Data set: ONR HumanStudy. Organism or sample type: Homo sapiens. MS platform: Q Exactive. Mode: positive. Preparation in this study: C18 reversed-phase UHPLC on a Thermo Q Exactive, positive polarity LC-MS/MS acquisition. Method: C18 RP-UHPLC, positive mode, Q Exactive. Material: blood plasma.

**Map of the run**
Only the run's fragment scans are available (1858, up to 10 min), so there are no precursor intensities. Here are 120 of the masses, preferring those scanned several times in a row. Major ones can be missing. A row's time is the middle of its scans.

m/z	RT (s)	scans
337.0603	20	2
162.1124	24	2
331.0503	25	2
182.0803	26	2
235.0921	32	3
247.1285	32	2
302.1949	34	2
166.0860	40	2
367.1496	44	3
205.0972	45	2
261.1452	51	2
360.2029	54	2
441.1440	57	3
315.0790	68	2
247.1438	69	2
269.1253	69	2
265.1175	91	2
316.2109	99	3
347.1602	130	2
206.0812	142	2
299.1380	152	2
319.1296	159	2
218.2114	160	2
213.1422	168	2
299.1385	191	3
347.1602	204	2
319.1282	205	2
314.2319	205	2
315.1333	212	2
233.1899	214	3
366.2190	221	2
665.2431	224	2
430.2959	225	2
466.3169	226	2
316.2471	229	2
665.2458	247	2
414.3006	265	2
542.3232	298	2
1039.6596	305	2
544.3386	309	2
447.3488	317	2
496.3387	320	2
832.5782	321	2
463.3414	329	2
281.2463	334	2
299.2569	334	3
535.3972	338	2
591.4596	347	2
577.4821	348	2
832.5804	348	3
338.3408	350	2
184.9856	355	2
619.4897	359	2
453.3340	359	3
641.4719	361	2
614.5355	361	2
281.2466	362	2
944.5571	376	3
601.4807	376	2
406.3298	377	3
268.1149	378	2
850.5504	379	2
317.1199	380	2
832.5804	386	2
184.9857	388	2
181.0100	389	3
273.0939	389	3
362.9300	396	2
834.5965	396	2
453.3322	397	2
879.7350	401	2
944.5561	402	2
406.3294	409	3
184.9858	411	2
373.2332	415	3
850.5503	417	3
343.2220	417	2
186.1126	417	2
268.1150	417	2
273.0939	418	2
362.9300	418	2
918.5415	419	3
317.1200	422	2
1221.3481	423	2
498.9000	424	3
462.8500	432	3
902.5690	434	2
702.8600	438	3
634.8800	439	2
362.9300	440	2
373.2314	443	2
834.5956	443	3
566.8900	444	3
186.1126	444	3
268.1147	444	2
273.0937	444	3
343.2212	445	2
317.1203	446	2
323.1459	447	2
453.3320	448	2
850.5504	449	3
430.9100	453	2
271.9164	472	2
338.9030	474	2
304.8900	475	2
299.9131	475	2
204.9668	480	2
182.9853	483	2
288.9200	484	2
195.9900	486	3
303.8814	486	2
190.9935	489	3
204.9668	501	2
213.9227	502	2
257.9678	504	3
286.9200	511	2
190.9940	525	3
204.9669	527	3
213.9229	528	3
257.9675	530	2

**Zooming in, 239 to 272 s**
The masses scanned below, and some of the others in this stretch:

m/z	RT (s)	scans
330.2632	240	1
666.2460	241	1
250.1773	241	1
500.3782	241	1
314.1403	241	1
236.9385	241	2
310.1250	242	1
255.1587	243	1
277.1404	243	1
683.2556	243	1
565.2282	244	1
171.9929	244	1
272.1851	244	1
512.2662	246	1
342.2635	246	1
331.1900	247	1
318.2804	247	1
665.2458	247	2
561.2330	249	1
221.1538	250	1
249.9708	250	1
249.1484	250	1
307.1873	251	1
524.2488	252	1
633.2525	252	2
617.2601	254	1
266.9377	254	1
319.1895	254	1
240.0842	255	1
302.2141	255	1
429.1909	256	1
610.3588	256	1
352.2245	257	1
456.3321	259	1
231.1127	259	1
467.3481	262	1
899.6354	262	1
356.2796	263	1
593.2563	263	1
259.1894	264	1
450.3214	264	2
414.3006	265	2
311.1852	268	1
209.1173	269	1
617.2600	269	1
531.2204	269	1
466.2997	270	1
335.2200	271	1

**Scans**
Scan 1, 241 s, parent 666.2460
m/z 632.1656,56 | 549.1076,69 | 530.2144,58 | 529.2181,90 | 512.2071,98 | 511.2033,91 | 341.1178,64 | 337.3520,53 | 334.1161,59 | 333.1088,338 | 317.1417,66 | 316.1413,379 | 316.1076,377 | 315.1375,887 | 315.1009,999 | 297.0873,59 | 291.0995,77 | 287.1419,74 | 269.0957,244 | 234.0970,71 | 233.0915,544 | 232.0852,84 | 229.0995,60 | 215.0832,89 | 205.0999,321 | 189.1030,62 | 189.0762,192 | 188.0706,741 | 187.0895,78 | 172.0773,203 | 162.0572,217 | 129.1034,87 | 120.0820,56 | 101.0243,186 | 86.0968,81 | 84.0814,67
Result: Low-mass fragments fit 86.0968 C5H12N+, 84.0814 C5H10N+.

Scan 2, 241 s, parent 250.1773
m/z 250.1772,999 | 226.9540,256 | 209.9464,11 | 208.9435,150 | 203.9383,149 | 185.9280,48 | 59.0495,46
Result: Composition C13H25NNaO2+; not identified further. This ion alone may not settle the call.

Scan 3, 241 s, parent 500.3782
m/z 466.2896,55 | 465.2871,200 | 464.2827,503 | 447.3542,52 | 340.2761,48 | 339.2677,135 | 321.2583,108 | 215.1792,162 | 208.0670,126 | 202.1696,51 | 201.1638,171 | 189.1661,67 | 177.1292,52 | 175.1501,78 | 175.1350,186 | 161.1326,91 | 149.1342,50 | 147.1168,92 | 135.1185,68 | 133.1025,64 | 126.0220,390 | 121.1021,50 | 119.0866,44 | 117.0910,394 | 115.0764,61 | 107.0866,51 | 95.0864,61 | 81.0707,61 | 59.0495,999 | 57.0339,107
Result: [M+NH4]+ of C24H50O9, probably PPG (8), CC(O)COC(C)COC(C)COC(C)COC(C)COC(C)COC(C)COC(C)CO. (p = 0.82). Class: Organooxygen compounds.
Peak formulas, by exact mass: 215.1792: C16H23+; 201.1638: C15H21+; 175.1350: C12H17N+•; 161.1326: C12H17+; 147.1168: C11H15+; 121.1021: C9H13+; 119.0866: C9H11+; 117.0910: C6H13O2+; 115.0764: C6H11O2+; 107.0866: C8H11+; 95.0864: C7H11+; 81.0707: C6H9+; 59.0495: C3H7O+; 57.0339: C3H5O+
Chance of each structure for C24H50O9 [M+NH4]+: PPG (8), CC(O)COC(C)COC(C)COC(C)COC(C)COC(C)COC(C)COC(C)CO (0.82); CC(O)COC(C)COC(C)COC(C)COCC(C)OCC(C)OCC(C)OCC(C)O (0.08); other (0.10)

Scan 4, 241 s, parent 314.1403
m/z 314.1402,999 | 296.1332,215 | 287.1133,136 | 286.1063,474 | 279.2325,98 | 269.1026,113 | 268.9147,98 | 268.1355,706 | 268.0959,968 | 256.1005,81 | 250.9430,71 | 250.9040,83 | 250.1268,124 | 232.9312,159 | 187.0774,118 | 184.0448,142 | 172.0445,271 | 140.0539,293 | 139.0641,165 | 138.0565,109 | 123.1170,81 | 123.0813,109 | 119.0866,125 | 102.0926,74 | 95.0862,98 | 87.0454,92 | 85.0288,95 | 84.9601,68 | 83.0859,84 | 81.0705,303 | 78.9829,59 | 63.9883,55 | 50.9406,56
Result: Tentatively Coumarin 314, CCOC(=O)c1cc2cc3c4c(c2oc1=O)CCCN4CCC3 (C18H19NO4, [M+H]+).

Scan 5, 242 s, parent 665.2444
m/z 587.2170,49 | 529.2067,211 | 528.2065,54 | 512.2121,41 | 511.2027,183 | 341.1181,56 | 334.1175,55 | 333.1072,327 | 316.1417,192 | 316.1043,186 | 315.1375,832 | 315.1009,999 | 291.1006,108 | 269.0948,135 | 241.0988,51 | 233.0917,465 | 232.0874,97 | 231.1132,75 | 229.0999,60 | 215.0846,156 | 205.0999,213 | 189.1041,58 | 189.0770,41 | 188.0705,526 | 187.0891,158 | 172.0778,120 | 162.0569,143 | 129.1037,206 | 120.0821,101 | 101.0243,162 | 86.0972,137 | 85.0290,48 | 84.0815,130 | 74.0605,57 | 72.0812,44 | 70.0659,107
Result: Low-mass fragments fit 86.0972 C5H12N+, 84.0815 C5H10N+, 74.0605 C3H8NO+, 70.0659 C4H8N+.

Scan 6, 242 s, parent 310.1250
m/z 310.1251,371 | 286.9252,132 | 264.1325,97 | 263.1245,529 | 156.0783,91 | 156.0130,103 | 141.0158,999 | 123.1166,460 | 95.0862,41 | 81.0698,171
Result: Best ion formula, uncertain: C13H21NNaO6+. (p = 0.62).
Peak formulas, by exact mass: 310.1251: C13H21NNaO6+ (precursor); 156.0783: C9H11NNa+ (loss of C4H10O6); 141.0158: C4H6NaO4+ (loss of C9H15NO2); 123.1166: C9H15+ (loss of C4H6NNaO6); 95.0862: C7H11+; 81.0698: C6H9+

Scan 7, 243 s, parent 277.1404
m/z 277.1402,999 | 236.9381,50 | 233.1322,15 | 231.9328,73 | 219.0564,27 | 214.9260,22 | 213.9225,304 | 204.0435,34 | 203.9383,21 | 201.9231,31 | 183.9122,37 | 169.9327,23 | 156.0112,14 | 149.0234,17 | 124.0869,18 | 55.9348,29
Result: Composition C14H22NaO4+; not identified further. This ion alone may not settle the call.

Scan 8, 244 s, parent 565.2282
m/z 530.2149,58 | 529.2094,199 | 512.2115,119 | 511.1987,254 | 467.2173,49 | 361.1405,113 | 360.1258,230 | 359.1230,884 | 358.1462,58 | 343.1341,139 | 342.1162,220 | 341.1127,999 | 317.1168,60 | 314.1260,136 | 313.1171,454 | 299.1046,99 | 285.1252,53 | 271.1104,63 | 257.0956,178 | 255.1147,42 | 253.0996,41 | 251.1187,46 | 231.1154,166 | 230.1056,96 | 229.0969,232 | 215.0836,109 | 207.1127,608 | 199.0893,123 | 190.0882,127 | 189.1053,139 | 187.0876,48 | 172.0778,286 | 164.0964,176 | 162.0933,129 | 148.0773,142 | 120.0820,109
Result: Precursor loses 2 H2O to 529.2094, 3 H2O to 511.1987.

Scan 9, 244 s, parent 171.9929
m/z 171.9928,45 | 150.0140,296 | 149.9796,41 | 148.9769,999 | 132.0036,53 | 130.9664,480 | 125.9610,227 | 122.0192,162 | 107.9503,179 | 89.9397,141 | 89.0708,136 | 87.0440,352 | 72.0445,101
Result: Likely inorganic or metal-containing ion. A better scan would help confirm this. (p = 0.78)

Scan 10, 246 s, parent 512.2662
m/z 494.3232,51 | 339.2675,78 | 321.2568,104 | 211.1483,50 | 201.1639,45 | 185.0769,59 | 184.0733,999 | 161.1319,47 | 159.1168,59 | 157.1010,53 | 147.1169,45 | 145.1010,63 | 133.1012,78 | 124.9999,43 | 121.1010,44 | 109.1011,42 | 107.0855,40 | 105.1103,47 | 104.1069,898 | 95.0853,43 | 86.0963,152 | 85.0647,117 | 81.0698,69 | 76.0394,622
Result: Formula candidates: C26H42NO7S+, score 0.25; C29H38NO7+, score 0.09. Low-mass fragments fit 159.1168 C12H15+, 157.1010 C12H13+, 145.1010 C11H13+, 133.1012 C10H13+, 104.1069 C5H14NO+, 86.0963 C5H12N+, 81.0698 C6H9+, 76.0394 C2H6NO2+. Commonly read as 104.1069 (choline), though other structures fit.

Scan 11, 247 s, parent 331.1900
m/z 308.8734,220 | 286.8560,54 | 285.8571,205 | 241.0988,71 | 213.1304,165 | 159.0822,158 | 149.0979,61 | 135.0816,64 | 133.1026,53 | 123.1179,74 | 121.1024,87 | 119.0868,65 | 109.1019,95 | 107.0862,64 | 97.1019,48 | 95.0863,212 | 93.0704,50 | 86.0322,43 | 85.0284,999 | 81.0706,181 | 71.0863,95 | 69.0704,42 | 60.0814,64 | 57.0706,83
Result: Composition C20H27O4+; not identified further. (p = 0.97).
Peak formulas, by exact mass: 123.1179: C9H15+; 109.1019: C8H13+; 107.0862: C8H11+; 97.1019: C7H13+; 95.0863: C7H11+; 93.0704: C7H9+; 85.0284: C4H5O2+; 81.0706: C6H9+; 71.0863: C5H11+; 69.0704: C5H9+; 57.0706: C4H9+

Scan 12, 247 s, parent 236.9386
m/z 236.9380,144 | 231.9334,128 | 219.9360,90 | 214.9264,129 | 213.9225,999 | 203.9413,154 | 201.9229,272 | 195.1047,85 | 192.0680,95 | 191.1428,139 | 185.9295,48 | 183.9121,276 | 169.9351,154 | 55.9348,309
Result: Likely inorganic or metal-containing ion. (p = 0.80)

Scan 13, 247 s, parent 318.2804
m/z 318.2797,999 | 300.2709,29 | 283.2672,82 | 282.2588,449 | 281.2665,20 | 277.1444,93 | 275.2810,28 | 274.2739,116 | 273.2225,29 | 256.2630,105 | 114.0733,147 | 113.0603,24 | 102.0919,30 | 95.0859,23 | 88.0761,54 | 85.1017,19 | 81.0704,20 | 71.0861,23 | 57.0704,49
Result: Precursor loses 2 H2O to 282.2588. Low-mass fragments fit 113.0603 C6H9O2+, 102.0919 C5H12NO+, 95.0859 C7H11+, 88.0761 C4H10NO+, 71.0861 C5H11+, 57.0704 C4H9+.

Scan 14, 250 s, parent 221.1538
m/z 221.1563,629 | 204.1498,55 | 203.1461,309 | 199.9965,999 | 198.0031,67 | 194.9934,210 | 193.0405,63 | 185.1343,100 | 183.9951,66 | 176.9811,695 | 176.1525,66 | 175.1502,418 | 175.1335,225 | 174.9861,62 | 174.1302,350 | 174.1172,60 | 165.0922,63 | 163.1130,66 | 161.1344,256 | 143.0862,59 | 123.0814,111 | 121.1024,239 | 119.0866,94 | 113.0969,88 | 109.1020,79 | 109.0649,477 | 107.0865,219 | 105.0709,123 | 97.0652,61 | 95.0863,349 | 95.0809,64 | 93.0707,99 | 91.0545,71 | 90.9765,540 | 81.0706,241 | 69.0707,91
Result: Low-mass fragments fit 123.0814 C8H11O+, 119.0866 C9H11+, 113.0969 C7H13O+, 109.1020 C8H13+, 107.0865 C8H11+, 105.0709 C8H9+, 97.0652 C6H9O+, 95.0863 C7H11+, 93.0707 C7H9+, 91.0545 C7H7+, 81.0706 C6H9+, 69.0707 C5H9+.

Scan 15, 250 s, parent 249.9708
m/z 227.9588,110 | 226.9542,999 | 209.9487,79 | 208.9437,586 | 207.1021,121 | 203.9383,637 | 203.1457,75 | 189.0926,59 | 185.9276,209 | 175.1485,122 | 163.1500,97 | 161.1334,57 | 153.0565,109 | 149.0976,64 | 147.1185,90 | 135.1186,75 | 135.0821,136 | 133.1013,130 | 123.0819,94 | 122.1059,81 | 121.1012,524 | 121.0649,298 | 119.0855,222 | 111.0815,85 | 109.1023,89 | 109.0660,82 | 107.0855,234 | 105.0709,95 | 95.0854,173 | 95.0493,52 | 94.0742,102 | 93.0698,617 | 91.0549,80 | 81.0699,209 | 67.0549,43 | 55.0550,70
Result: No annotation.

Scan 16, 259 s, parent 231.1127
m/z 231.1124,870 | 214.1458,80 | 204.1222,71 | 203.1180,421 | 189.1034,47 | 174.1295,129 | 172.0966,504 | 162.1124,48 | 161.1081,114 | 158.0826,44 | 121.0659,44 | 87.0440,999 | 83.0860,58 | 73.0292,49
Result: Composition C13H15N2O2+; not identified further. (p = 0.96).
Peak formulas, by exact mass: 231.1124: C13H15N2O2+ (precursor); 203.1180: C12H15N2O+ (loss of CO); 189.1034: C11H13N2O+ (loss of C2H2O); 161.1081: C10H13N2+ (loss of C3H2O2); 121.0659: C8H9O+ (loss of C5H6N2O); 87.0440: C4H7O2+ (loss of C9H8N2); 83.0860: C6H11+ (loss of C7H4N2O2); 73.0292: C3H5O2+ (loss of C10H10N2)

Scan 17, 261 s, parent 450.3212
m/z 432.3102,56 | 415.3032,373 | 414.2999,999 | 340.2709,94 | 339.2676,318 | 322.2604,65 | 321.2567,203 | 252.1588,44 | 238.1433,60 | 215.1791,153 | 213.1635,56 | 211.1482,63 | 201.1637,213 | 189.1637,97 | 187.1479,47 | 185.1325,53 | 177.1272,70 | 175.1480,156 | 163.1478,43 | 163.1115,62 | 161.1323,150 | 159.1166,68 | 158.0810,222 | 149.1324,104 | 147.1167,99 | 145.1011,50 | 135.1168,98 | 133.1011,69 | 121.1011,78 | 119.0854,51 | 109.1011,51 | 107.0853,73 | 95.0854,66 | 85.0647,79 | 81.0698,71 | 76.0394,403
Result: [M+H]+ of Glycoursodeoxycholic acid (C26H43NO5); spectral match. OC(=O)CNC(=O)CCC(C)C1CCC2C3C(O)CC4CC(O)CCC4(C)C3CCC12C. Class: Steroids and steroid derivatives.
Peak formulas, by exact mass: 432.3102: C26H42NO4+ (loss of H2O); 414.2999: C26H40NO3+ (loss of 2 H2O); 339.2676: C24H35O+; 321.2567: C24H33+; 252.1588: C14H22NO3+ (loss of C12H22O2); 238.1433: C13H20NO3+; 215.1791: C16H23+; 213.1635: C16H21+; 211.1482: C16H19+; 201.1637: C15H21+; 189.1637: C14H21+; 187.1479: C14H19+; 185.1325: C14H17+; 177.1272: C12H17O+; 175.1480: C13H19+; 163.1478: C12H19+; 163.1115: C11H15O+; 161.1323: C12H17+; 159.1166: C12H15+; 158.0810: C7H12NO3+; 149.1324: C11H17+; 147.1167: C11H15+; 145.1011: C11H13+; 135.1168: C10H15+; 133.1011: C10H13+; 121.1011: C9H13+; 119.0854: C9H11+; 109.1011: C8H13+; 107.0853: C8H11+; 95.0854: C7H11+; 85.0647: C5H9O+; 81.0698: C6H9+; 76.0394: C2H6NO2+

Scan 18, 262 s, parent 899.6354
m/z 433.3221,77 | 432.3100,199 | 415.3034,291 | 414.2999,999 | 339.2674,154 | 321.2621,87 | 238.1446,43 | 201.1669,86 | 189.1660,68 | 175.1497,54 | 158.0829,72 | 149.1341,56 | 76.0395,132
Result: Comes out with scan 17, and the two masses fit one molecule, C26H43NO5, as [M+H]+ there and [2M+H]+ here. So this ion is probably C52H87N2O10+.
Peak formulas, by exact mass: 433.3221: C29H41N2O+; 432.3100: C26H42NO4+; 414.2999: C26H40NO3+; 339.2674: C24H35O+; 321.2621: C17H37O5+; 238.1446: C13H20NO3+; 76.0395: C2H6NO2+

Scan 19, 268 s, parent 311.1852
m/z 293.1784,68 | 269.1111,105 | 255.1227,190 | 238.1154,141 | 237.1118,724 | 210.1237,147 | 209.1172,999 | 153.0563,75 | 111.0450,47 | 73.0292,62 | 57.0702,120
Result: Best ion formula, uncertain: C17H27O5+. (p = 0.83).
Peak formulas, by exact mass: 255.1227: C13H19O5+ (loss of C4H8); 237.1118: C13H17O4+ (loss of C4H10O); 210.1237: C12H18O3+•; 209.1172: C12H17O3+ (loss of C5H10O2); 111.0450: C6H7O2+; 73.0292: C3H5O2+; 57.0702: C4H9+

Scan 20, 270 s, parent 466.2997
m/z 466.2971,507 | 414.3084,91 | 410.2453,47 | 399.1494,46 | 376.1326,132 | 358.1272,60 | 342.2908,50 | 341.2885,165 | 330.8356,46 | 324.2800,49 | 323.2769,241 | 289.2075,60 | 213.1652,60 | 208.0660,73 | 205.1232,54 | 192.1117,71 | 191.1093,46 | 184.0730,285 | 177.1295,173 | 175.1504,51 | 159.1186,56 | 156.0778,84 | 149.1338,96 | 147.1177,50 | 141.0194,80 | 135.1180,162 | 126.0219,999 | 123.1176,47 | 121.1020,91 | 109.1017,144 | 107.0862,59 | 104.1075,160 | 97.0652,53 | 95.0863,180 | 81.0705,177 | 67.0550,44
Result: [M+H-H2O]+ of C26H45NO5S: Taurolithocholic acid, CC(CCC(=O)NCCS(=O)(=O)O)C1CCC2C3CCC4CC(O)CCC4(C)C3CCC12C, or an isomer much like it. (p = 0.95). Class: Steroids and steroid derivatives.
Peak formulas, by exact mass: 466.2971: C26H44NO4S+ (precursor); 341.2885: C21H41OS+ (loss of C5H3NO3); 323.2769: C21H39S+ (loss of C5H5NO4); 213.1652: C16H21+; 205.1232: C13H17O2+; 191.1093: C9H19O2S+; 177.1295: C9H21OS+; 175.1504: C10H23S+; 147.1177: C11H15+; 126.0219: C2H8NO3S+; 123.1176: C9H15+; 121.1020: C9H13+; 109.1017: C8H13+; 107.0862: C8H11+; 104.1075: C5H14NO+; 97.0652: C6H9O+; 95.0863: C7H11+; 81.0705: C6H9+; 67.0550: C5H7+
Chance of each structure for C26H45NO5S [M+H-H2O]+: Taurolithocholic acid, CC(CCC(=O)NCCS(=O)(=O)O)C1CCC2C3CCC4CC(O)CCC4(C)C3CCC12C (0.47); CC(CCC(=O)NCCS(=O)(=O)O)C1CCC2C3CCC4CC(O)CCC4(C)C3CC(C)C12 (0.03); other (0.50)

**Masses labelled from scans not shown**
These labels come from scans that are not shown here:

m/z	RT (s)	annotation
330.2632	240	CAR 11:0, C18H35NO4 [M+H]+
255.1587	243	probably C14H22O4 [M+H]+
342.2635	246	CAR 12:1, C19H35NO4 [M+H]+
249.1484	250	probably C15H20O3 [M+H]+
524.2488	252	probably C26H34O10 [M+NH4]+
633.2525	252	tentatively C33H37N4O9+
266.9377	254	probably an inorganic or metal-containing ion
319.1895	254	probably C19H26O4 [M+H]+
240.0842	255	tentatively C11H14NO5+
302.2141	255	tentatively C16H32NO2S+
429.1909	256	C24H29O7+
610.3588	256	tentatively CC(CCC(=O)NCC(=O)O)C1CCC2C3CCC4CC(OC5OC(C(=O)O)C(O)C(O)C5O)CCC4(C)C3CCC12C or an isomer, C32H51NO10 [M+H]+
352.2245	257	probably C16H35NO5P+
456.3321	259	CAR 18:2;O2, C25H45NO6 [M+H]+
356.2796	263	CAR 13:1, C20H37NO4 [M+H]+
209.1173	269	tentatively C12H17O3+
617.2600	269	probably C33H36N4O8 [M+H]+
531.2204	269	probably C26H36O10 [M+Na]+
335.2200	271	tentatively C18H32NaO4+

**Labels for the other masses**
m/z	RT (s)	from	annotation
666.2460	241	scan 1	unlabelled
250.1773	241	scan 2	probably C13H25NNaO2+
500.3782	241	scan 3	likely PPG (8), C24H50O9 [M+NH4]+, usually a lab contaminant
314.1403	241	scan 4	tentatively Coumarin 314, C18H19NO4 [M+H]+, usually a lab contaminant
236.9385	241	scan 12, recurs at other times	probably an inorganic or metal-containing ion (perhaps background, or a peak's tail)
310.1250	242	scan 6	tentatively C13H21NNaO6+
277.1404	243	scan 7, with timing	probably [M+Na]+ of the molecule that gives 255.1587 (C14H22O4)
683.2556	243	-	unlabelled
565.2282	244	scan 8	unlabelled
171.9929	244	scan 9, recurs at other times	probably an inorganic or metal-containing ion (perhaps background, or a peak's tail)
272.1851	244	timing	probably [M+NH4]+ of the molecule that gives 255.1587 (C14H22O4)
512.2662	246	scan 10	unlabelled
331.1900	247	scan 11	C20H27O4+
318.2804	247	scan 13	unlabelled
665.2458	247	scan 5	unlabelled
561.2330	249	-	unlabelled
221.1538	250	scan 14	unlabelled
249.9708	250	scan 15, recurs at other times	unlabelled (perhaps background, or a peak's tail)
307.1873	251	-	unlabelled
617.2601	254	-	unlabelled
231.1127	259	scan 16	C13H15N2O2+
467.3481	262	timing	probably [M+NH4]+ of the molecule that gives 450.3214 (putatively Glycoursodeoxycholic acid)
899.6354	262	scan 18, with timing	probably [2M+H]+ of the molecule that gives 450.3214 (putatively Glycoursodeoxycholic acid)
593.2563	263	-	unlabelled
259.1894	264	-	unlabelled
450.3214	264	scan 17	putatively Glycoursodeoxycholic acid, C26H43NO5 [M+H]+
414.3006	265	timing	probably [M+H-2H2O]+ of the molecule that gives 450.3214 (putatively Glycoursodeoxycholic acid)
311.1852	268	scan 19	tentatively C17H27O5+
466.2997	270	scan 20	Taurolithocholic acid or an isomer, C26H45NO5S [M+H-H2O]+

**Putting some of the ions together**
- At 243 s, 3 masses probably come from one molecule, C14H22O4: 255.1587 [M+H]+, 277.1404 [M+Na]+ and 272.1851 [M+NH4]+.
- At 264 s, 4 masses probably come from one molecule, putatively Glycoursodeoxycholic acid (C26H43NO5): 450.3214 [M+H]+, 467.3481 [M+NH4]+, 414.3006 [M+H-2H2O]+ and 899.6354 [2M+H]+.